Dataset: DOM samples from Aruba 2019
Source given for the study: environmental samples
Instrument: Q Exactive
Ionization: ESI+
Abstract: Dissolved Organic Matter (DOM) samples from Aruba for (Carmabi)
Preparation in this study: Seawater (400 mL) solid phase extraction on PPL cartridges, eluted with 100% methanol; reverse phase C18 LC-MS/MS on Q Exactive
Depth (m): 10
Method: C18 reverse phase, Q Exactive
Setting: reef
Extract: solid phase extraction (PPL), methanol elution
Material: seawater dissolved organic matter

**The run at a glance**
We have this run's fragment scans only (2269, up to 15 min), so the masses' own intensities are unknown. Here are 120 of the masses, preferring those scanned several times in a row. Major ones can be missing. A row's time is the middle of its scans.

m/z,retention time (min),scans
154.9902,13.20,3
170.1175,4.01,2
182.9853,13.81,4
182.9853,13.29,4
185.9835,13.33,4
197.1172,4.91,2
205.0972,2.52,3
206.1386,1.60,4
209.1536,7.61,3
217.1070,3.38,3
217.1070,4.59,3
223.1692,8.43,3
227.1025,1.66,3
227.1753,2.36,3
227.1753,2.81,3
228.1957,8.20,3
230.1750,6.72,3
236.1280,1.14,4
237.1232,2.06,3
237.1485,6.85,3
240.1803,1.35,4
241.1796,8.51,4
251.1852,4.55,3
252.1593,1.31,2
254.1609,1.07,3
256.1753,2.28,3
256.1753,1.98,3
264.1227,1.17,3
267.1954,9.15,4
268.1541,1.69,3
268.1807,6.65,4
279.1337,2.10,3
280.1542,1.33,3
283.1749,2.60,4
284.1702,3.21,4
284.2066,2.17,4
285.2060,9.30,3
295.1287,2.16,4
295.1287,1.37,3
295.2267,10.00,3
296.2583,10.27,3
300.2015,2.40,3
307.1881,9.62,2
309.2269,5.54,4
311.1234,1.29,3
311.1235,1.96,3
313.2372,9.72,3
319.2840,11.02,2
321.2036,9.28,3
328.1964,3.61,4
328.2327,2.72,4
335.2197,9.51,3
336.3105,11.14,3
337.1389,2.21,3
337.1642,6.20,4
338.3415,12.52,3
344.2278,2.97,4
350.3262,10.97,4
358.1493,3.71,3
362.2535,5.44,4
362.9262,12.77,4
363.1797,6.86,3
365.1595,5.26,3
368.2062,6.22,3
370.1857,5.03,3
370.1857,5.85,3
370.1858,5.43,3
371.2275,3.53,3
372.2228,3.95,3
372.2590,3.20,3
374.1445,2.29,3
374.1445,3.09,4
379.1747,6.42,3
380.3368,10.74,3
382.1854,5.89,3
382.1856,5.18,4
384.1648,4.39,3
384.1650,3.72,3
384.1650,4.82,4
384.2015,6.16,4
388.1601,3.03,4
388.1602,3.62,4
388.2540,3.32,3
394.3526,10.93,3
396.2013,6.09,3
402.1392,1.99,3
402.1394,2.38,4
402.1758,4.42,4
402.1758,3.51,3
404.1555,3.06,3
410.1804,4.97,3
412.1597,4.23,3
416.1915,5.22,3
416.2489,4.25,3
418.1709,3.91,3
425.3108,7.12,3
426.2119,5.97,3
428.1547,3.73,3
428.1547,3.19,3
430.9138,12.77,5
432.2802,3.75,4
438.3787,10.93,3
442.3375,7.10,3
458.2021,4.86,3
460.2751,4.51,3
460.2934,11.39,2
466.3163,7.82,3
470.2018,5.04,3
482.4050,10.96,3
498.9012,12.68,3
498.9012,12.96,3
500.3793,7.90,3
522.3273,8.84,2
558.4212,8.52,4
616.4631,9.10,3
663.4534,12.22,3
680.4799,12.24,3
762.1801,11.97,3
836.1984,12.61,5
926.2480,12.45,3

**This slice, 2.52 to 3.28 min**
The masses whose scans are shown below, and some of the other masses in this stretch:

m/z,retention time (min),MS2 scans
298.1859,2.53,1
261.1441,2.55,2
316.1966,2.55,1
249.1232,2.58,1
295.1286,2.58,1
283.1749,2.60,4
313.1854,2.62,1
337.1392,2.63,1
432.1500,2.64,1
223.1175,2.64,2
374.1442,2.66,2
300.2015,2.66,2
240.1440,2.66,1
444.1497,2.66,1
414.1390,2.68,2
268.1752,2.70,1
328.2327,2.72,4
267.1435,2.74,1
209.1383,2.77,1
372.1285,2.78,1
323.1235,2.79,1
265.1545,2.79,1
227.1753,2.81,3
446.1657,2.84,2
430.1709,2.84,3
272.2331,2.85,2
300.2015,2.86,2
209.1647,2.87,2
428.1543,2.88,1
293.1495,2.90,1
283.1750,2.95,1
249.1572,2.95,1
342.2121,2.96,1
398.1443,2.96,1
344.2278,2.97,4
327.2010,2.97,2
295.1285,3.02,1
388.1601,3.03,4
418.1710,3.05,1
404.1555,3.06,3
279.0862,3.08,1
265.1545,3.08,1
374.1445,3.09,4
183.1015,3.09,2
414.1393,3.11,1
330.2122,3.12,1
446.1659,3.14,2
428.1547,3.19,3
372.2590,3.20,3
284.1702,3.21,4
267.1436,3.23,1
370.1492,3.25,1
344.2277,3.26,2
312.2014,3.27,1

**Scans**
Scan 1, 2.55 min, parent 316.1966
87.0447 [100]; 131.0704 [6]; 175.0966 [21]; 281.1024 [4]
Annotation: Best ion formula, uncertain: C12H30NO8+.
Peaks: 87.0447 C4H7O2+; 131.0704 C6H11O3+

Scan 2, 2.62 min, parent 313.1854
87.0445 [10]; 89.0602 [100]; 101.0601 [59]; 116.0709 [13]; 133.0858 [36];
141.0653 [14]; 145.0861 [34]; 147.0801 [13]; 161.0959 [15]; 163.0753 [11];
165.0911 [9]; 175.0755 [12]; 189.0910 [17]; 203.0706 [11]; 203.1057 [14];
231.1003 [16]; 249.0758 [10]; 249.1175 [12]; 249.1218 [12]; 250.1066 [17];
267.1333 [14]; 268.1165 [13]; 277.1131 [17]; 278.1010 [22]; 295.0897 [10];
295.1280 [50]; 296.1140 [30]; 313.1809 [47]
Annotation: Ion C13H29O8+, likely [M+H]+ of C13H28O8; structure open.

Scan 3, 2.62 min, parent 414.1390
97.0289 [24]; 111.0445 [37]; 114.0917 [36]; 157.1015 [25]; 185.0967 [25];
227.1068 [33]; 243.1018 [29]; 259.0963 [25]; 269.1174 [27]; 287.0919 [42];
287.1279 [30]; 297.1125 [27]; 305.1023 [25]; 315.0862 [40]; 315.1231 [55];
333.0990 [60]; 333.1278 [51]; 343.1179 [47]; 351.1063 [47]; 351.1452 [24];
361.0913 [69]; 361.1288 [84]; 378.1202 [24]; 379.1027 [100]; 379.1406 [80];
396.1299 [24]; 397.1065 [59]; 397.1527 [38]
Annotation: Ion formula C18H24NO10+; adduct and structure open.
Peaks: 97.0289 C5H5O2+; 111.0445 C6H7O2+; 157.1015 C12H13+; 185.0967 C13H13O+; 227.1068 C15H15O2+ (C3H9NO8 lost); 243.1018 C15H15O3+ (C3H9NO7 lost); 259.0963 C15H15O4+ (C3H9NO6 lost); 269.1174 C17H17O3+; 287.0919 C16H15O5+; 287.1279 C17H19O4+ (CH5NO6 lost); 305.1023 C16H17O6+ (C2H7NO4 lost); 315.0862 C17H15O6+; 378.1202 C18H20NO8+ (2 H2O lost); 379.1027 C18H19O9+ (H2O + NH3 lost); 396.1299 C18H22NO9+ (H2O lost)

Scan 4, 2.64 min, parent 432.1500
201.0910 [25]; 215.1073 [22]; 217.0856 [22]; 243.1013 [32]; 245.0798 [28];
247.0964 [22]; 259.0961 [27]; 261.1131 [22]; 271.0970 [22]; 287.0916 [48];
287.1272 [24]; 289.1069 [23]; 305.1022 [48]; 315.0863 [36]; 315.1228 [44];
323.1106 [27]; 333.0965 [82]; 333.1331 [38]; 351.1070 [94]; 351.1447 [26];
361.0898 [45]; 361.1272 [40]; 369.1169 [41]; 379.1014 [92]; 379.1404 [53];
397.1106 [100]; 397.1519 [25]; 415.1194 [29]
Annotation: Ion C18H26NO11+, likely [M+NH4]+ of C18H22O11; structure open.

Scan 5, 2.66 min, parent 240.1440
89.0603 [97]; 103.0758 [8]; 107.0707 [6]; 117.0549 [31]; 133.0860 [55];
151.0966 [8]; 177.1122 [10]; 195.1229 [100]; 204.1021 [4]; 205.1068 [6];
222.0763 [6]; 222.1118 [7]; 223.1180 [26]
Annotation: Ion formula C9H22NO6+; adduct and structure open. Class: Carboxylic acids and derivatives.
Peaks: 89.0603 C4H9O2+ (C5H13NO4 lost); 103.0758 C5H11O2+ (C4H11NO4 lost); 107.0707 C4H11O3+ (C5H11NO3 lost); 117.0549 C5H9O3+; 133.0860 C6H13O3+ (C3H9NO3 lost); 151.0966 C6H15O4+ (C3H7NO2 lost); 177.1122 C8H17O4+ (CH5NO2 lost); 195.1229 C8H19O5+ (CH3NO lost); 205.1068 C9H17O5+ (H2O + NH3 lost); 223.1180 C9H19O6+ (NH3 lost)

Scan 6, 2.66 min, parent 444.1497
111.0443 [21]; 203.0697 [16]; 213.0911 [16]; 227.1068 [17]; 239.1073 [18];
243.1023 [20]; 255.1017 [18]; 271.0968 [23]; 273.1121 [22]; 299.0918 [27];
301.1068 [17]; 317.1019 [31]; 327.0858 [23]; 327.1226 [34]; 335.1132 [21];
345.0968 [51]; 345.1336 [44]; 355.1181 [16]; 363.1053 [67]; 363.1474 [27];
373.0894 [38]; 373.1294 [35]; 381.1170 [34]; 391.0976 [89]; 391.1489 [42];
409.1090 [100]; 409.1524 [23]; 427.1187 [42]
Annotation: Ion formula C19H26NO11+; adduct and structure open. A better scan would help confirm this.

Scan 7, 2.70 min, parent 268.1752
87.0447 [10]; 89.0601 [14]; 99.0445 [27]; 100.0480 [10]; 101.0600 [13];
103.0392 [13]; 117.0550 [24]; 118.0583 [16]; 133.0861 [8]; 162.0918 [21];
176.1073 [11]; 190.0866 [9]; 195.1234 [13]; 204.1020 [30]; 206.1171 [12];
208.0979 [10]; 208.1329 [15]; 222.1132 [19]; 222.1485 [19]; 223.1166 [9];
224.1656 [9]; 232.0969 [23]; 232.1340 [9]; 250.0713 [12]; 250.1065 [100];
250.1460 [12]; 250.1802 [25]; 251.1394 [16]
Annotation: Best ion formula, uncertain: C11H26NO6+. This spectrum alone may not be enough to confirm it.

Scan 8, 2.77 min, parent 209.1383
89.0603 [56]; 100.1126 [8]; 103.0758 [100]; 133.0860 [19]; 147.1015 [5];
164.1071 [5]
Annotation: Likely COCCOCCOCCOCCO (C9H20O5, [M+H]+). Class: Organooxygen compounds.
Peaks: 89.0603 C4H9O2+ (C5H12O3 lost); 103.0758 C5H11O2+ (C4H10O3 lost); 133.0860 C6H13O3+ (C3H8O2 lost); 147.1015 C7H15O3+ (C2H6O2 lost)
Chance of each structure for C9H20O5 [M+H]+: COCCOCCOCCOCCO 0.81; none of these 0.19

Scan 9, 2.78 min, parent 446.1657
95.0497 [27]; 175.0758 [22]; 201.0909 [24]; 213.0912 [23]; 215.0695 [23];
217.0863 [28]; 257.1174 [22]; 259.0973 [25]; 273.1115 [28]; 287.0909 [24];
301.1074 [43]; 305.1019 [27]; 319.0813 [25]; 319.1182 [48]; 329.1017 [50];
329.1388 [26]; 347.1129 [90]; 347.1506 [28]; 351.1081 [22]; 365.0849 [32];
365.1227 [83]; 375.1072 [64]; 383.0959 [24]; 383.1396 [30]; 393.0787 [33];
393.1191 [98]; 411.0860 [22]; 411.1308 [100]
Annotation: Ion C19H28NO11+, likely [M+NH4]+ of C19H24O11; structure open.
Peaks: 95.0497 C6H7O+; 175.0758 C11H11O2+; 201.0909 C13H13O2+; 213.0912 C14H13O2+; 217.0863 C13H13O3+; 257.1174 C16H17O3+; 301.1074 C17H17O5+; 305.1019 C16H17O6+; 319.0813 C16H15O7+; 319.1182 C17H19O6+; 329.1017 C18H17O6+; 347.1129 C18H19O7+; 351.1081 C17H19O8+; 375.1072 C19H19O8+; 393.1191 C19H21O9+ (2 H2O + NH3 lost)

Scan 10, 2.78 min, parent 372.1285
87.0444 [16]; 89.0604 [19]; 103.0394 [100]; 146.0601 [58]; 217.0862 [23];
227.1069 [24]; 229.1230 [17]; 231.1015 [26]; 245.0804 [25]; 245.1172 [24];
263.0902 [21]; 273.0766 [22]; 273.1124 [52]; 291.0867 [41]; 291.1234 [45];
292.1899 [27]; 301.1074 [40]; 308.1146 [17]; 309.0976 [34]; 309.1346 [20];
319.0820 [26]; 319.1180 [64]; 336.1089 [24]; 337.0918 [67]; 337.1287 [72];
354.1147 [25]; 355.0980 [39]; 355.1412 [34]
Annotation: Ion formula C16H22NO9+; adduct and structure open.
Peaks: 87.0444 C4H7O2+; 89.0604 C4H9O2+; 103.0394 C4H7O3+; 217.0862 C13H13O3+ (C3H9NO6 lost); 227.1069 C15H15O2+; 229.1230 C15H17O2+ (CH5NO7 lost); 231.1015 C14H15O3+ (C2H7NO6 lost); 245.0804 C14H13O4+; 245.1172 C15H17O3+ (CH5NO6 lost); 273.0766 C15H13O5+; 291.0867 C15H15O6+; 309.0976 C15H17O7+ (CH5NO2 lost); 319.0820 C16H15O7+ (2 H2O + NH3 lost); 336.1089 C16H18NO7+ (2 H2O lost); 337.0918 C16H17O8+ (H2O + NH3 lost)

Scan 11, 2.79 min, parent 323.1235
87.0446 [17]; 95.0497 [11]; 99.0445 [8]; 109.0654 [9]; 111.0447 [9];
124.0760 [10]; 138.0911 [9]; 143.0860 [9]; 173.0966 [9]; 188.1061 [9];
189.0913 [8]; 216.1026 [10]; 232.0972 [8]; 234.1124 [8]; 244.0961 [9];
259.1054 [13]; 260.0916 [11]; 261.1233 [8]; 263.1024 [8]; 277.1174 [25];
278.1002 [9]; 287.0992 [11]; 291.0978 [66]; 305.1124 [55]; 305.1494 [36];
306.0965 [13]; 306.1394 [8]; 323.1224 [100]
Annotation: Losses from the precursor: CH4O to 291.0978, C2H4O2 to 263.1024. Low-mass fragments fit 143.0860 C11H11+, 124.0760 C7H10NO+, 111.0447 C6H7O2+, 109.0654 C7H9O+, 99.0445 C5H7O2+, 95.0497 C6H7O+, 87.0446 C4H7O2+.

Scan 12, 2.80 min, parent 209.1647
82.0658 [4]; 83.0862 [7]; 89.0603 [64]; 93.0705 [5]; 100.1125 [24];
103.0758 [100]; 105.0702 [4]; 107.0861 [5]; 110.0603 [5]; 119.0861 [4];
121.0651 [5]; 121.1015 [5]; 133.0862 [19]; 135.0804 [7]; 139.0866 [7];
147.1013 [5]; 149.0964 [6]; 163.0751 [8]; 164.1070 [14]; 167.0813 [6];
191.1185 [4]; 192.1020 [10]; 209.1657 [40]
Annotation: Ion formula C12H21N2O+; adduct and structure open. A better scan would help confirm this. Some main peaks are unassigned, so the spectrum may be mixed.

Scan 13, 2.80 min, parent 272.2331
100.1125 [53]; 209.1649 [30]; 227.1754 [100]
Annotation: Formula candidates: C14H30N3O2+, score 0.80. Top candidate: [M+H]+ of C14H29N3O2. If C14H30N3O2+: fragments: 227.1754 C12H23N2O2+, 209.1649 C12H21N2O+, 100.1125 C6H14N+. Losses from the precursor: C2H7N to 227.1754.

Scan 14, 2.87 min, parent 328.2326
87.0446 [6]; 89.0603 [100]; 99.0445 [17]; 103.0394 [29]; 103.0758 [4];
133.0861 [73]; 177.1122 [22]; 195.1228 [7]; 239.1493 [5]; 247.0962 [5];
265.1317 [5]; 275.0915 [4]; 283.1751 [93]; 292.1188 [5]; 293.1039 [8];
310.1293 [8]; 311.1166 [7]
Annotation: Ion C14H34NO7+, likely [M+NH4]+ of C14H30O7; structure open. Class: Organooxygen compounds.
Peaks: 87.0446 C4H7O2+; 89.0603 C4H9O2+; 99.0445 C5H7O2+; 103.0394 C4H7O3+; 103.0758 C5H11O2+; 133.0861 C6H13O3+; 177.1122 C8H17O4+; 195.1228 C8H19O5+ (C6H15NO2 lost); 239.1493 C10H23O6+ (C4H11NO lost); 283.1751 C12H27O7+ (C2H7N lost)
Chance of each structure for C14H30O7 [M+NH4]+: CCOCCOCCOCCOCCOCCOCCO 0.38; CCC(O)COCCOCCOCCOCCOCCO 0.04; none of these 0.58

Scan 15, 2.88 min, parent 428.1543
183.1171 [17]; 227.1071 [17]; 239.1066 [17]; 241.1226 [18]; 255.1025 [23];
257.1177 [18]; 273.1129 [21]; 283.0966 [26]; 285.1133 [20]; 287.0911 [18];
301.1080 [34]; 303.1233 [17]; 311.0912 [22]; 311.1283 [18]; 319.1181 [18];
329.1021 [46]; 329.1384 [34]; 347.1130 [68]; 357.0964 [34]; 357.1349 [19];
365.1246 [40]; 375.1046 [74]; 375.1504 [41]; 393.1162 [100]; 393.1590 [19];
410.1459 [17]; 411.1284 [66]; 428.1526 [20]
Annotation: Ion C19H26NO10+, likely [M+NH4]+ of C19H22O10; structure open.
Peaks: 183.1171 C14H15+; 227.1071 C15H15O2+; 239.1066 C16H15O2+; 241.1226 C16H17O2+ (C3H9NO8 lost); 255.1025 C16H15O3+; 257.1177 C16H17O3+ (C3H9NO7 lost); 273.1129 C16H17O4+ (C3H9NO6 lost); 283.0966 C17H15O4+; 285.1133 C17H17O4+; 287.0911 C16H15O5+; 301.1080 C17H17O5+; 303.1233 C17H19O5+ (C2H7NO5 lost); 311.0912 C18H15O5+; 319.1181 C17H19O6+ (C2H7NO4 lost); 329.1021 C18H17O6+; 347.1130 C18H19O7+; 365.1246 C18H21O8+ (CH5NO2 lost); 410.1459 C19H24NO9+ (H2O lost); 411.1284 C19H23O10+ (NH3 lost); 428.1526 C19H26NO10+ (precursor)

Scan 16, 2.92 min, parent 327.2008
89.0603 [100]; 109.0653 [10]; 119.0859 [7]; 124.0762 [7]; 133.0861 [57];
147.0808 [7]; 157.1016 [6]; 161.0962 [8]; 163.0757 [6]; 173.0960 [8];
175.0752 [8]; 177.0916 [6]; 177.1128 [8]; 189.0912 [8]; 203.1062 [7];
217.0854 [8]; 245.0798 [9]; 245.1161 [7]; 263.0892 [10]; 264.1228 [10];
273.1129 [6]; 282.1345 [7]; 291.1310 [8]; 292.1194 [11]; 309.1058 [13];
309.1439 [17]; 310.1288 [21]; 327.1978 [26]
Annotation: Tentatively heptaethylene glycol, OCCOCCOCCOCCOCCOCCOCCO or a related isomer (C14H30O8, [M+H]+).
Peaks: 89.0603 C4H9O2+; 109.0653 C7H9O+; 119.0859 C9H11+; 133.0861 C6H13O3+ (C8H18O5 lost); 147.0808 C10H11O+; 157.1016 C12H13+; 161.0962 C11H13O+; 163.0757 C10H11O2+; 173.0960 C12H13O+; 175.0752 C11H11O2+; 177.0916 C11H13O2+; 177.1128 C8H17O4+ (C6H14O4 lost)
Chance of each structure for C14H30O8 [M+H]+: heptaethylene glycol, OCCOCCOCCOCCOCCOCCOCCO 0.13; none of these 0.87

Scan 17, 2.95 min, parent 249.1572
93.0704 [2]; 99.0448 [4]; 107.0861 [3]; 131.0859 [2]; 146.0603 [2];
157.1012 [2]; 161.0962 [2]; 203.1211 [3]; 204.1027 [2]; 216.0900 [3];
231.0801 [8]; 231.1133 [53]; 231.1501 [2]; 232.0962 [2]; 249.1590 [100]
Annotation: Best ion formula, uncertain: C12H22N2NaO2+. Another ion of the same compound would help confirm this.

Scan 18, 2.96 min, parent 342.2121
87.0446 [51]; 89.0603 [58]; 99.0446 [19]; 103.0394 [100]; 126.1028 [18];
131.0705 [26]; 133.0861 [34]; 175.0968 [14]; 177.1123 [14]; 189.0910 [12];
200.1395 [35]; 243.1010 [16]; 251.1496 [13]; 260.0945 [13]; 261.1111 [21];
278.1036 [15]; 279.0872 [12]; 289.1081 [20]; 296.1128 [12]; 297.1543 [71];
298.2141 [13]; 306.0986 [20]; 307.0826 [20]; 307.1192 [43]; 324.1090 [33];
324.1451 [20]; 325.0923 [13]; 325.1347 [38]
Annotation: Ion C14H32NO8+, likely [M+NH4]+ of C14H28O8; structure open. A better scan would help confirm this.
Peaks: 87.0446 C4H7O2+; 89.0603 C4H9O2+; 99.0446 C5H7O2+; 103.0394 C4H7O3+; 131.0705 C6H11O3+; 133.0861 C6H13O3+; 175.0968 C8H15O4+; 177.1123 C8H17O4+ (C6H15NO4 lost); 251.1496 C11H23O6+ (C3H9NO2 lost); 297.1543 C12H25O8+ (C2H7N lost)

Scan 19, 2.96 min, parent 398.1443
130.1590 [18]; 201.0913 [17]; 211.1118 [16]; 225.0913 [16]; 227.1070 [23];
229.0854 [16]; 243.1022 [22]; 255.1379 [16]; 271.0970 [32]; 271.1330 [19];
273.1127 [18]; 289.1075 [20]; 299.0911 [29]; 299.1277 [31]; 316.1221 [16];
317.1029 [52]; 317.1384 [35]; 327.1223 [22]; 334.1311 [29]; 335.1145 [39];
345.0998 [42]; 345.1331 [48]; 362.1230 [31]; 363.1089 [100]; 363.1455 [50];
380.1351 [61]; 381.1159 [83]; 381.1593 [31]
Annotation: Ion formula C18H24NO9+; adduct and structure open.
Peaks: 201.0913 C13H13O2+ (C5H11NO7 lost); 211.1118 C15H15O+ (C3H9NO8 lost); 225.0913 C15H13O2+; 227.1070 C15H15O2+ (C3H9NO7 lost); 229.0854 C14H13O3+ (C4H11NO6 lost); 243.1022 C15H15O3+ (C3H9NO6 lost); 255.1379 C17H19O2+ (CH5NO7 lost); 271.0970 C16H15O4+; 271.1330 C17H19O3+ (CH5NO6 lost); 273.1127 C16H17O4+ (C2H7NO5 lost); 289.1075 C16H17O5+ (C2H7NO4 lost); 299.0911 C17H15O5+; 317.1029 C17H17O6+; 363.1089 C18H19O8+ (H2O + NH3 lost); 380.1351 C18H22NO8+ (H2O lost)

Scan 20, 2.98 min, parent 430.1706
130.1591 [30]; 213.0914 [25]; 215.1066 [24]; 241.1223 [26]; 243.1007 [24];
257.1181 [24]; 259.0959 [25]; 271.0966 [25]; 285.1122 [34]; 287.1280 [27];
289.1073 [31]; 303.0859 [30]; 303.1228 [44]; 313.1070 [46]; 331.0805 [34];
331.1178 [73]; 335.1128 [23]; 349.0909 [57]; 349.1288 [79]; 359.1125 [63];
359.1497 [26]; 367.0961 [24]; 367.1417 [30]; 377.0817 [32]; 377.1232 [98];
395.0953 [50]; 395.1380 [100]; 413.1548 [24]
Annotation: Ion formula C19H28NO10+; adduct and structure open.
Peaks: 213.0914 C14H13O2+; 215.1066 C14H15O2+; 241.1223 C16H17O2+; 257.1181 C16H17O3+; 271.0966 C16H15O4+; 285.1122 C17H17O4+; 287.1280 C17H19O4+; 289.1073 C16H17O5+; 303.1228 C17H19O5+; 313.1070 C18H17O5+; 331.1178 C18H19O6+; 335.1128 C17H19O7+; 349.1288 C18H21O7+; 359.1125 C19H19O7+; 377.1232 C19H21O8+ (2 H2O + NH3 lost)

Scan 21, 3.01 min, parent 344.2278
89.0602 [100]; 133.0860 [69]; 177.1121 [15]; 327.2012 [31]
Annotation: Elutes with scan 16, and together they fit one molecule, C14H30O8, as [M+H]+ there and [M+NH4]+ here. heptaethylene glycol, OCCOCCOCCOCCOCCOCCOCCO; C14H30O8, [M+NH4]+. No standard was run. Class: Organooxygen compounds.
Peaks: 89.0602 C4H9O2+; 133.0860 C6H13O3+; 177.1121 C8H17O4+; 327.2012 C14H31O8+ (NH3 lost)
Chance of each structure for C14H30O8 [M+NH4]+: heptaethylene glycol, OCCOCCOCCOCCOCCOCCOCCO 0.96; none of these 0.04

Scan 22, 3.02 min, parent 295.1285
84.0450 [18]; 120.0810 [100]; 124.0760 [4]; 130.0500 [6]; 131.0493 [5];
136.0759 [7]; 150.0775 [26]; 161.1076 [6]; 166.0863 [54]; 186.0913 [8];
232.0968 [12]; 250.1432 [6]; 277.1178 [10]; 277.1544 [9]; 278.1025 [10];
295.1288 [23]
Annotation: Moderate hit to Glutamylphenylalanine, NC(CCC(=O)NC(Cc1ccccc1)C(=O)O)C(=O)O; C14H18N2O5 as [M+H]+. The formula is firmer than the structure. Belongs to Carboxylic acids and derivatives.
Peaks: 84.0450 C4H6NO+; 120.0810 C8H10N+ (C6H9NO5 lost); 130.0500 C5H8NO3+ (C9H11NO2 lost); 131.0493 C9H7O+ (C5H12N2O4 lost); 166.0863 C9H12NO2+ (C5H7NO3 lost); 186.0913 C12H12NO+ (C2H7NO4 lost); 232.0968 C13H14NO3+ (CH5NO2 lost); 278.1025 C14H16NO5+ (NH3 lost); 295.1288 C14H19N2O5+ (precursor)

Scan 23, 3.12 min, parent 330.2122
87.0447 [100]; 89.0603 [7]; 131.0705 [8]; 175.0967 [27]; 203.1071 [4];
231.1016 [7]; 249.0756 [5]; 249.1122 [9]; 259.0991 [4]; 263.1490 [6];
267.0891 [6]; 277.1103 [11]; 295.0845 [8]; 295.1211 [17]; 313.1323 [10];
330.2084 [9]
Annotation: Ion formula C13H32NO8+; adduct and structure open. Another ion of the same compound would help confirm this.
Peaks: 87.0447 C4H7O2+; 89.0603 C4H9O2+; 131.0705 C6H11O3+; 175.0967 C8H15O4+; 263.1490 C12H23O6+

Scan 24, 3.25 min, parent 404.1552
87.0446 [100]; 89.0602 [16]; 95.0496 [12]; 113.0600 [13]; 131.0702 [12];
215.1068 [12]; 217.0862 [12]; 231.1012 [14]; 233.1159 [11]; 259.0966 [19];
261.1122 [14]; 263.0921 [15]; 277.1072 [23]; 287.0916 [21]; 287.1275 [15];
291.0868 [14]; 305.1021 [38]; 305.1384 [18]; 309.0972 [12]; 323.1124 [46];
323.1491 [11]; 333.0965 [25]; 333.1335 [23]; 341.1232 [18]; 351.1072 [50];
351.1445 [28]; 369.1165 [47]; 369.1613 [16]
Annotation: Ion C17H26NO10+, likely [M+NH4]+ of C17H22O10; structure open.
Peaks: 87.0446 C4H7O2+; 89.0602 C4H9O2+; 95.0496 C6H7O+; 113.0600 C6H9O2+; 131.0702 C6H11O3+; 215.1068 C14H15O2+; 217.0862 C13H13O3+; 231.1012 C14H15O3+; 259.0966 C15H15O4+; 261.1122 C15H17O4+; 263.0921 C14H15O5+; 277.1072 C15H17O5+; 287.0916 C16H15O5+; 291.0868 C15H15O6+; 305.1021 C16H17O6+; 309.0972 C15H17O7+; 323.1124 C16H19O7+; 341.1232 C16H21O8+ (CH5NO2 lost); 351.1072 C17H19O8+ (2 H2O + NH3 lost)

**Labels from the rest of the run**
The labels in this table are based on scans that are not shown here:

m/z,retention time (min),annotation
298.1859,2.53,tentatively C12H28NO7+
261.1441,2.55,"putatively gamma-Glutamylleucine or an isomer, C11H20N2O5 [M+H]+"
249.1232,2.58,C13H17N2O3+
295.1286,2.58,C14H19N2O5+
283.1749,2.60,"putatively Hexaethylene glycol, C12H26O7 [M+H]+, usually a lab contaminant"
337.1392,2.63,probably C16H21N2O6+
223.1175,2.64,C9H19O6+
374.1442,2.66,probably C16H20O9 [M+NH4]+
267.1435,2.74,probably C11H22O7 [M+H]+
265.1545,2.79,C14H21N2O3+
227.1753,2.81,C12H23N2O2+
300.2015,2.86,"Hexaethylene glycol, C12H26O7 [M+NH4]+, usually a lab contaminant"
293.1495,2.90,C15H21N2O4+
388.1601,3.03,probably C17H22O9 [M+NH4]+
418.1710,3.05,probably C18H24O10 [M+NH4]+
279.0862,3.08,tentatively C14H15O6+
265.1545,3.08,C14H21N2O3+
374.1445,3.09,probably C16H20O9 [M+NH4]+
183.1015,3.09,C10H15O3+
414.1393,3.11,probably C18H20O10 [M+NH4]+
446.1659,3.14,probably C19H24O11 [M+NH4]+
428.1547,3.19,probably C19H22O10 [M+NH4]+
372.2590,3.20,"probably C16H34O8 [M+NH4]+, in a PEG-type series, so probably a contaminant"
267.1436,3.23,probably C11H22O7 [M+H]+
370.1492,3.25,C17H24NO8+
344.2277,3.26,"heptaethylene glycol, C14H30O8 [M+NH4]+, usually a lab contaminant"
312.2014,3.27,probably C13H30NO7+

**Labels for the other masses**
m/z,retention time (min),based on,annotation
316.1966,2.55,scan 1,tentatively C12H30NO8+
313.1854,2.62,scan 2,probably C13H28O8 [M+H]+
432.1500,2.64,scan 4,probably C18H22O11 [M+NH4]+
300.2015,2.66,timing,"probably [M+NH4]+ of the molecule that gives 283.1749 (putatively Hexaethylene glycol), usually a lab contaminant"
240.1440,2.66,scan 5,C9H22NO6+
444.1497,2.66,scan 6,probably C19H26NO11+
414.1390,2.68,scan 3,C18H24NO10+
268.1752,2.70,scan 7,tentatively C11H26NO6+
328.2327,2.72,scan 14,"probably C14H30O7 [M+NH4]+, in a PEG-type series, so probably a contaminant"
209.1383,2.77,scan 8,"likely COCCOCCOCCOCCO, C9H20O5 [M+H]+, usually a lab contaminant"
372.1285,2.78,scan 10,C16H22NO9+
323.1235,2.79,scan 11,not assigned
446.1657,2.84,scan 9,probably C19H24O11 [M+NH4]+
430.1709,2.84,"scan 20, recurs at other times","C19H28NO10+ (perhaps background, or a peak's tail)"
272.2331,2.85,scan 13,not assigned
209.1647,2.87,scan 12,probably C12H21N2O+ (the spectrum may be mixed)
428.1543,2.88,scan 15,probably C19H22O10 [M+NH4]+
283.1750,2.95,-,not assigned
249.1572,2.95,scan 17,tentatively C12H22N2NaO2+
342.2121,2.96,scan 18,probably C14H28O8 [M+NH4]+
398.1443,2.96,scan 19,C18H24NO9+
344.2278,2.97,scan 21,"heptaethylene glycol, C14H30O8 [M+NH4]+, usually a lab contaminant"
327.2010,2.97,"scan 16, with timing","probably [M+H]+ of the molecule that gives 344.2278 (heptaethylene glycol), usually a lab contaminant"
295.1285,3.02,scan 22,"tentatively Glutamylphenylalanine or an isomer, C14H18N2O5 [M+H]+"
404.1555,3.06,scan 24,probably C17H22O10 [M+NH4]+
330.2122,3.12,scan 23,probably C13H32NO8+
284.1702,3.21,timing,probably [M+NH4]+ of the molecule that gives 267.1436 (C11H22O7)

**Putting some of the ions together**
- At 2.60 min, 2 masses probably come from one molecule, putatively Hexaethylene glycol (C12H26O7), usually a lab contaminant: 283.1749 [M+H]+ and 300.2015 [M+NH4]+.
- At 2.97 min, 2 masses probably come from one molecule, heptaethylene glycol (C14H30O8), usually a lab contaminant: 344.2278 [M+NH4]+ and 327.2010 [M+H]+.
- At 3.23 min, 2 masses probably come from one molecule, C11H22O7: 267.1436 [M+H]+ and 284.1702 [M+NH4]+.